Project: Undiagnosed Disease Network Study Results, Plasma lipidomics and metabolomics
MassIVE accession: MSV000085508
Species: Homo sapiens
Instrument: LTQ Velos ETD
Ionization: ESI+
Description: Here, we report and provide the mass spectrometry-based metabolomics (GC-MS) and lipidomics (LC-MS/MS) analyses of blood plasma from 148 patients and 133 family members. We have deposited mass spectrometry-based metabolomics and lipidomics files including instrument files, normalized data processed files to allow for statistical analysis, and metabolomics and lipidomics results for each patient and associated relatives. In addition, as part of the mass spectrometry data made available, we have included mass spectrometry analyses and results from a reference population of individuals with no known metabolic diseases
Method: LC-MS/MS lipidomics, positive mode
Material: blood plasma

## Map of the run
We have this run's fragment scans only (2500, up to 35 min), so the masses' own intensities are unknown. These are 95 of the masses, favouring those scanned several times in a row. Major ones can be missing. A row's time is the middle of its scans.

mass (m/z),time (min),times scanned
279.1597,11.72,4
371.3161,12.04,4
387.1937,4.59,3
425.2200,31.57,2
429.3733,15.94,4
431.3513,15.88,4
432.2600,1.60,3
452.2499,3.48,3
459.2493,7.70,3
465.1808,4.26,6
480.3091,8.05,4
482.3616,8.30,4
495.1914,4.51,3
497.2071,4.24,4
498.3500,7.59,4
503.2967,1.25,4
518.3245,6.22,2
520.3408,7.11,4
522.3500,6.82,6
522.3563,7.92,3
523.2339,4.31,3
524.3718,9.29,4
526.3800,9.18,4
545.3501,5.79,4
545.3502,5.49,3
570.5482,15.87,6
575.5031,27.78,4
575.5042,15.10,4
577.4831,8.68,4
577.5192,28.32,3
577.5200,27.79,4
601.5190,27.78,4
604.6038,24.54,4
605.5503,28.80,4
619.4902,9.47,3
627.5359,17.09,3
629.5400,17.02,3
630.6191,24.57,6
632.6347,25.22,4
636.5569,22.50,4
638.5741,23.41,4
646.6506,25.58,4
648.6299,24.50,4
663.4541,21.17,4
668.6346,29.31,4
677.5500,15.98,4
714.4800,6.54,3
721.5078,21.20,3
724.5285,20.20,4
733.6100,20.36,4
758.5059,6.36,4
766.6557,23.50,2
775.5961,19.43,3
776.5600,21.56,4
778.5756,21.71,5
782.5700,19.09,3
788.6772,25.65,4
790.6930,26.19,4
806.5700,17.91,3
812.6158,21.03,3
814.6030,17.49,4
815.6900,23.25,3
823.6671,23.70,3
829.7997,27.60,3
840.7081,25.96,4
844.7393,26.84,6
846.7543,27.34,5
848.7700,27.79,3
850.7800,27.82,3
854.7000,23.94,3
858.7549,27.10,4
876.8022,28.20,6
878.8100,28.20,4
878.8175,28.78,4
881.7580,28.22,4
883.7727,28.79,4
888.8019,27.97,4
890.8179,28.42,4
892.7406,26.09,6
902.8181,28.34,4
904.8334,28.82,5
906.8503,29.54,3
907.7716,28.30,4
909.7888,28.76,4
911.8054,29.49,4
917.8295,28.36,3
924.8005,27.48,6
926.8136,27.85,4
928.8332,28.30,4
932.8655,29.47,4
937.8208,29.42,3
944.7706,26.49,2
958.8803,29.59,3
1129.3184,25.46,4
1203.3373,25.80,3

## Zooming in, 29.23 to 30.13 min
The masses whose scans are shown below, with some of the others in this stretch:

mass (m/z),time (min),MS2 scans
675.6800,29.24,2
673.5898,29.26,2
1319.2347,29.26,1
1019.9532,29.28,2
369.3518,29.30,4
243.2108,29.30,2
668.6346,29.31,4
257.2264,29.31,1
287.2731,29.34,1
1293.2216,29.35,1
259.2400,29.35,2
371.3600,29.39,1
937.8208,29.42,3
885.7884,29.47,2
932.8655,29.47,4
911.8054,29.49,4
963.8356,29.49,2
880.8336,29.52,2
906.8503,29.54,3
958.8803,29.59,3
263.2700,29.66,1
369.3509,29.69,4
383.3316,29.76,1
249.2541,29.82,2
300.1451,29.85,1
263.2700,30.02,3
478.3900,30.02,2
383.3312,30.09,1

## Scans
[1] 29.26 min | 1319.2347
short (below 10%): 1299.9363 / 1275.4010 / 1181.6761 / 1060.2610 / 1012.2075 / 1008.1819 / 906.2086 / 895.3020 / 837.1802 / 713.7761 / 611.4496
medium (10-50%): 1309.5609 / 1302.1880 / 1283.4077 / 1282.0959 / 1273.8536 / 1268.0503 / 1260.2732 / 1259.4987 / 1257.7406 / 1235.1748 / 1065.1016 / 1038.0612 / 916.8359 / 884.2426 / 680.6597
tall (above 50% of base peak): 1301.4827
The ion is C90H160NO4+. Another ion of the same compound would help confirm this.

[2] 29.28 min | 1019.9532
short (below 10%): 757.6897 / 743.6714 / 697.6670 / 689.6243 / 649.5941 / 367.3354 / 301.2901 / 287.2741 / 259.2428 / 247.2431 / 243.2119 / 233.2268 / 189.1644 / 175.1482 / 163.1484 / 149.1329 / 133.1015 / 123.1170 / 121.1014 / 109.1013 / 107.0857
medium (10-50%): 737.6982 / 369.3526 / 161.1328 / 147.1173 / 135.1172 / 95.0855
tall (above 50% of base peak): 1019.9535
Ion C72H123O2+, likely [M+H]+ of C72H122O2; structure open. A better scan would help confirm this. Estimated probability 0.71.
Peak formulas, by exact mass:
- 95.0855 C7H11+
- 107.0857 C8H11+
- 109.1013 C8H13+
- 121.1014 C9H13+
- 123.1170 C9H15+
- 133.1015 C10H13+
- 135.1172 C10H15+
- 147.1173 C11H15+
- 149.1329 C11H17+
- 161.1328 C12H17+
- 163.1484 C12H19+
- 175.1482 C13H19+
- 189.1644 C14H21+
- 233.2268 C17H29+
- 243.2119 C18H27+
- 247.2431 C18H31+
- 259.2428 C19H31+
- 287.2741 C21H35+
- 301.2901 C22H37+
- 367.3354 C27H43+
- 369.3526 C27H45+
- 649.5941 C45H77O2+
- 689.6243 C48H81O2+
- 697.6670 C51H85+
- 737.6982 C54H89+
- 743.6714 C52H87O2+
- 757.6897 C53H89O2+
- 1019.9535 C72H123O2+ precursor
Candidates for C72H122O2 [M+H]+, with the chance of each:
- CC(C)CCCC(C)C1CCC2C3CC=C4CC(CCCCCCCCC=CCCCCCCCC(=O)OC5CCC6(C)C(=CCC7C6CCC6(C)C(C(C)CCCC(C)C)CCC76)C5)CCC4(C)C3CCC12C 0.25
- none of these 0.75

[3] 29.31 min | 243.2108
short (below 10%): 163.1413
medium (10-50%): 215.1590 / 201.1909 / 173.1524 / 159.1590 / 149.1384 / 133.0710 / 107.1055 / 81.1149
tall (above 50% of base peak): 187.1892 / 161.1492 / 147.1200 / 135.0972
The ion is C18H27+. A better scan would help confirm this. Some main peaks are unassigned, so the spectrum may be mixed.

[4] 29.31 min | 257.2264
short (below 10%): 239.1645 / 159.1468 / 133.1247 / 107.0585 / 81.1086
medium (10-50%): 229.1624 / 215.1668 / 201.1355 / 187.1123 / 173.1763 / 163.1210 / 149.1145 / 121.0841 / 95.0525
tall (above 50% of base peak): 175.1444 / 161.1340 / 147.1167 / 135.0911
The ion is C19H29+. A better scan would help confirm this. Some main peaks are unassigned, so the spectrum may be mixed.

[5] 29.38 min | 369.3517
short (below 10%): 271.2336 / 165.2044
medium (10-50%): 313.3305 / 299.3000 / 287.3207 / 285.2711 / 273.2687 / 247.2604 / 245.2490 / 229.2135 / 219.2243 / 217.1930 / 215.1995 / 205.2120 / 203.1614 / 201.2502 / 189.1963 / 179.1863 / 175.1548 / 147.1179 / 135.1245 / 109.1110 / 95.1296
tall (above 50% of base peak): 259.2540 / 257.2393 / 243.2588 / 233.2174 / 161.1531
Tentative composition C27H45+. A better scan would help confirm this. Some main peaks are unassigned, so the spectrum may be mixed.

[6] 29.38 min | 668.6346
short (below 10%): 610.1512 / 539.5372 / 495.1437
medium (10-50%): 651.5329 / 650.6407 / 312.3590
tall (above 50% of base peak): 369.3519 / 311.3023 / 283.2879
The ion is C45H82NO2+.

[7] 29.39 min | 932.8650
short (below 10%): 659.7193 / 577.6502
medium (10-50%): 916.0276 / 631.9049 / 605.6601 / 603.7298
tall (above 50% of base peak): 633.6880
Tentative composition C59H114NO6+.

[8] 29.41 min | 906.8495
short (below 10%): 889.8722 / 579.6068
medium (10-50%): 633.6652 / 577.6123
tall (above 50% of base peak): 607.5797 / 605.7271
The ion is C57H112NO6+. A better scan would help confirm this.

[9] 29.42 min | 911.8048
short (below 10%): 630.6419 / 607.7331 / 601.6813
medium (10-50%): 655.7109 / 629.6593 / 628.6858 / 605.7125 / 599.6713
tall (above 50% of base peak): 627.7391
The ion is C57H108NaO6+. A better scan would help confirm this.

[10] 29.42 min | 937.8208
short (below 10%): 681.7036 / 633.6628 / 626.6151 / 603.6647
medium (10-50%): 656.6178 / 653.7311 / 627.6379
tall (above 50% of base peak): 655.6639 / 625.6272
Ion C59H110NaO6+, likely [M+Na]+ of C59H110O6; structure open. Estimated probability 0.87. Class: Glycerolipids. A better scan would help confirm this.
Peak formulas, by exact mass:
- 655.6639 C42H87O4+

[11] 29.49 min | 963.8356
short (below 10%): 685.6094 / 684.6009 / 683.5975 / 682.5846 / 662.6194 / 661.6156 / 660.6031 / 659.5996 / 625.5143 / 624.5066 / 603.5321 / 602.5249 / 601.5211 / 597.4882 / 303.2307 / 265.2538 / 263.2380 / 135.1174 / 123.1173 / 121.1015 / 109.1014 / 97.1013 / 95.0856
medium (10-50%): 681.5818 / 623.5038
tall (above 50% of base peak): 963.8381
Tentative composition C61H112NaO6+.
Peak formulas, by exact mass:
- 95.0856 C7H11+
- 97.1013 C7H13+
- 109.1014 C8H13+
- 121.1015 C9H13+
- 123.1173 C9H15+
- 135.1174 C10H15+
- 263.2380 C18H31O+
- 265.2538 C18H33O+
- 303.2307 C18H32NaO2+
- 601.5211 C39H69O4+
- 603.5321 C37H72NaO4+
- 623.5038 C39H68NaO4+
- 659.5996 C43H79O4+
- 661.6156 C43H81O4+
- 685.6094 C43H82NaO4+
- 963.8381 C61H112NaO6+ precursor

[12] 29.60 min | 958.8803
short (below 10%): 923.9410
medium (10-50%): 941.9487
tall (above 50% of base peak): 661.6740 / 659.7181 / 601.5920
The ion is C61H116NO6+. Estimated probability 0.98. Class: Glycerolipids. A better scan would help confirm this.
Peak formulas, by exact mass:
- 601.5920 C41H77O2+

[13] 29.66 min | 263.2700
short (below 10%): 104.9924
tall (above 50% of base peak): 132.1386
Tentative composition C14H35N2O2+. Estimated probability 0.74.
Peak formulas, by exact mass:
- 132.1386 C7H18NO+

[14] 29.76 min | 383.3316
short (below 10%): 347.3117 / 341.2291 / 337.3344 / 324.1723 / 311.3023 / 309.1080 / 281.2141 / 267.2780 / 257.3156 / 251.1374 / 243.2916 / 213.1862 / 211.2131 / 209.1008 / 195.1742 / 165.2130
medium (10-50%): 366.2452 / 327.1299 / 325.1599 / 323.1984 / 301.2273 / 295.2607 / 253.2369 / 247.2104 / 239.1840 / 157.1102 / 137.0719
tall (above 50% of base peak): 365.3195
Tentative composition C27H43O+.

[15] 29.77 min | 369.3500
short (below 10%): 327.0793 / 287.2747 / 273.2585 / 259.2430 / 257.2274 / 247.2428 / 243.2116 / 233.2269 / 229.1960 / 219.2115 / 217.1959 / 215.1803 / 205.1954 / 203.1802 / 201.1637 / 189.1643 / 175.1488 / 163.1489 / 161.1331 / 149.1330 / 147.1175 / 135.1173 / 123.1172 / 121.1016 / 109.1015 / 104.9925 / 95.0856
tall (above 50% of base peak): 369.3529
Tentative composition C27H45+. A better scan would help confirm this. Estimated probability 0.63.
Peak formulas, by exact mass:
- 95.0856 C7H11+
- 109.1015 C8H13+
- 121.1016 C9H13+
- 123.1172 C9H15+
- 135.1173 C10H15+
- 147.1175 C11H15+
- 149.1330 C11H17+
- 161.1331 C12H17+
- 163.1489 C12H19+
- 175.1488 C13H19+
- 189.1643 C14H21+
- 201.1637 C15H21+
- 203.1802 C15H23+
- 205.1954 C15H25+
- 215.1803 C16H23+
- 217.1959 C16H25+
- 219.2115 C16H27+
- 229.1960 C17H25+
- 233.2269 C17H29+
- 243.2116 C18H27+
- 247.2428 C18H31+
- 257.2274 C19H29+
- 259.2430 C19H31+
- 273.2585 C20H33+ (C7H12 lost)
- 287.2747 C21H35+ (C6H10 lost)
- 369.3529 C27H45+ precursor

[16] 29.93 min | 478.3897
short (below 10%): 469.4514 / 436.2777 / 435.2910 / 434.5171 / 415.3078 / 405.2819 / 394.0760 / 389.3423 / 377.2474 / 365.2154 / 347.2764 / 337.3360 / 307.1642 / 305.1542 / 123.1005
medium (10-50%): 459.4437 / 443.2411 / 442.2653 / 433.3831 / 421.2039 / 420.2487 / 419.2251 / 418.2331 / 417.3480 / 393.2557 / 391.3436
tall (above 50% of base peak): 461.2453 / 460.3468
Tentative composition C29H52NO4+.

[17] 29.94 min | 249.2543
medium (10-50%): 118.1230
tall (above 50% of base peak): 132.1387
Fragments with one fitting formula: 132.1387 C7H18NO+, 118.1230 C6H16NO+. Formula: undetermined. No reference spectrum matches.

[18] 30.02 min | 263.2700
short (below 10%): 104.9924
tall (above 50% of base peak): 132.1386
Tentative composition C14H35N2O2+. Estimated probability 0.74.
Peak formulas, by exact mass:
- 132.1386 C7H18NO+

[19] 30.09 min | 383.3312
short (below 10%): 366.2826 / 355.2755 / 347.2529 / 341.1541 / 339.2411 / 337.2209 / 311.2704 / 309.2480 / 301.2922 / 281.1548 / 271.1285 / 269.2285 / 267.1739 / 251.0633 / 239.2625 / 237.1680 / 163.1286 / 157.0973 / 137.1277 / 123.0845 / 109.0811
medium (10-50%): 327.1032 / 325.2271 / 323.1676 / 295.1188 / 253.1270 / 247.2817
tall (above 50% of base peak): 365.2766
Tentative composition C27H43O+. A better scan would help confirm this.

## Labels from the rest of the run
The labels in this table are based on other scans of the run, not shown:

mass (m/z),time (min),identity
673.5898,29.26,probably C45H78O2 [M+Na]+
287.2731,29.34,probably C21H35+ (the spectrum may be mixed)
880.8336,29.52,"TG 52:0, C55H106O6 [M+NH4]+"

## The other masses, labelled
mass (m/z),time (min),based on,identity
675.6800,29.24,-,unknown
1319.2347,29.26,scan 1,probably C90H160NO4+
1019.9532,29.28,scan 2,probably C72H122O2 [M+H]+
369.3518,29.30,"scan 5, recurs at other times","tentatively C27H45+ (the spectrum may be mixed) (perhaps background, or a peak's tail)"
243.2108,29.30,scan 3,probably C18H27+ (the spectrum may be mixed)
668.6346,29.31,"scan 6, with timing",probably [M+NH4]+ of the molecule that gives 673.5898 (C45H78O2)
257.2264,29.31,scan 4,probably C19H29+ (the spectrum may be mixed)
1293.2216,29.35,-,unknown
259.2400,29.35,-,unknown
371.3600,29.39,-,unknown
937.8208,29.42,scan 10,probably C59H110O6 [M+Na]+
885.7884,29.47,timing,probably [M+Na]+ of the molecule that gives 880.8336 (TG 52:0)
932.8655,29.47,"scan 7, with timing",probably [M+NH4]+ of the molecule that gives 937.8208 (C59H110O6)
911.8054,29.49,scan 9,probably C57H108NaO6+
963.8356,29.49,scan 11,tentatively C61H112NaO6+
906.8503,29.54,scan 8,probably C57H112NO6+
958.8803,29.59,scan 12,probably C61H116NO6+
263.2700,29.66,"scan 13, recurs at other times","tentatively C14H35N2O2+ (perhaps background, or a peak's tail)"
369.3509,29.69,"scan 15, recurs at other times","tentatively C27H45+ (perhaps background, or a peak's tail)"
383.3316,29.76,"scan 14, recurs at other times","tentatively C27H43O+ (perhaps background, or a peak's tail)"
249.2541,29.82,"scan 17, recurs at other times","unknown (perhaps background, or a peak's tail)"
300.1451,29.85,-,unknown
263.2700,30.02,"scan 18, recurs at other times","tentatively C14H35N2O2+ (perhaps background, or a peak's tail)"
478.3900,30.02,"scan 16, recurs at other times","tentatively C29H52NO4+ (perhaps background, or a peak's tail)"
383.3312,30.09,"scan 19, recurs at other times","tentatively C27H43O+ (perhaps background, or a peak's tail)"

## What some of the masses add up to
- At 29.26 min, 2 masses probably come from one molecule, C45H78O2: 673.5898 [M+Na]+ and 668.6346 [M+NH4]+.
- At 29.42 min, 2 masses probably come from one molecule, C59H110O6: 937.8208 [M+Na]+ and 932.8655 [M+NH4]+.
- At 29.52 min, 2 masses probably come from one molecule, TG 52:0 (C55H106O6): 880.8336 [M+NH4]+ and 885.7884 [M+Na]+.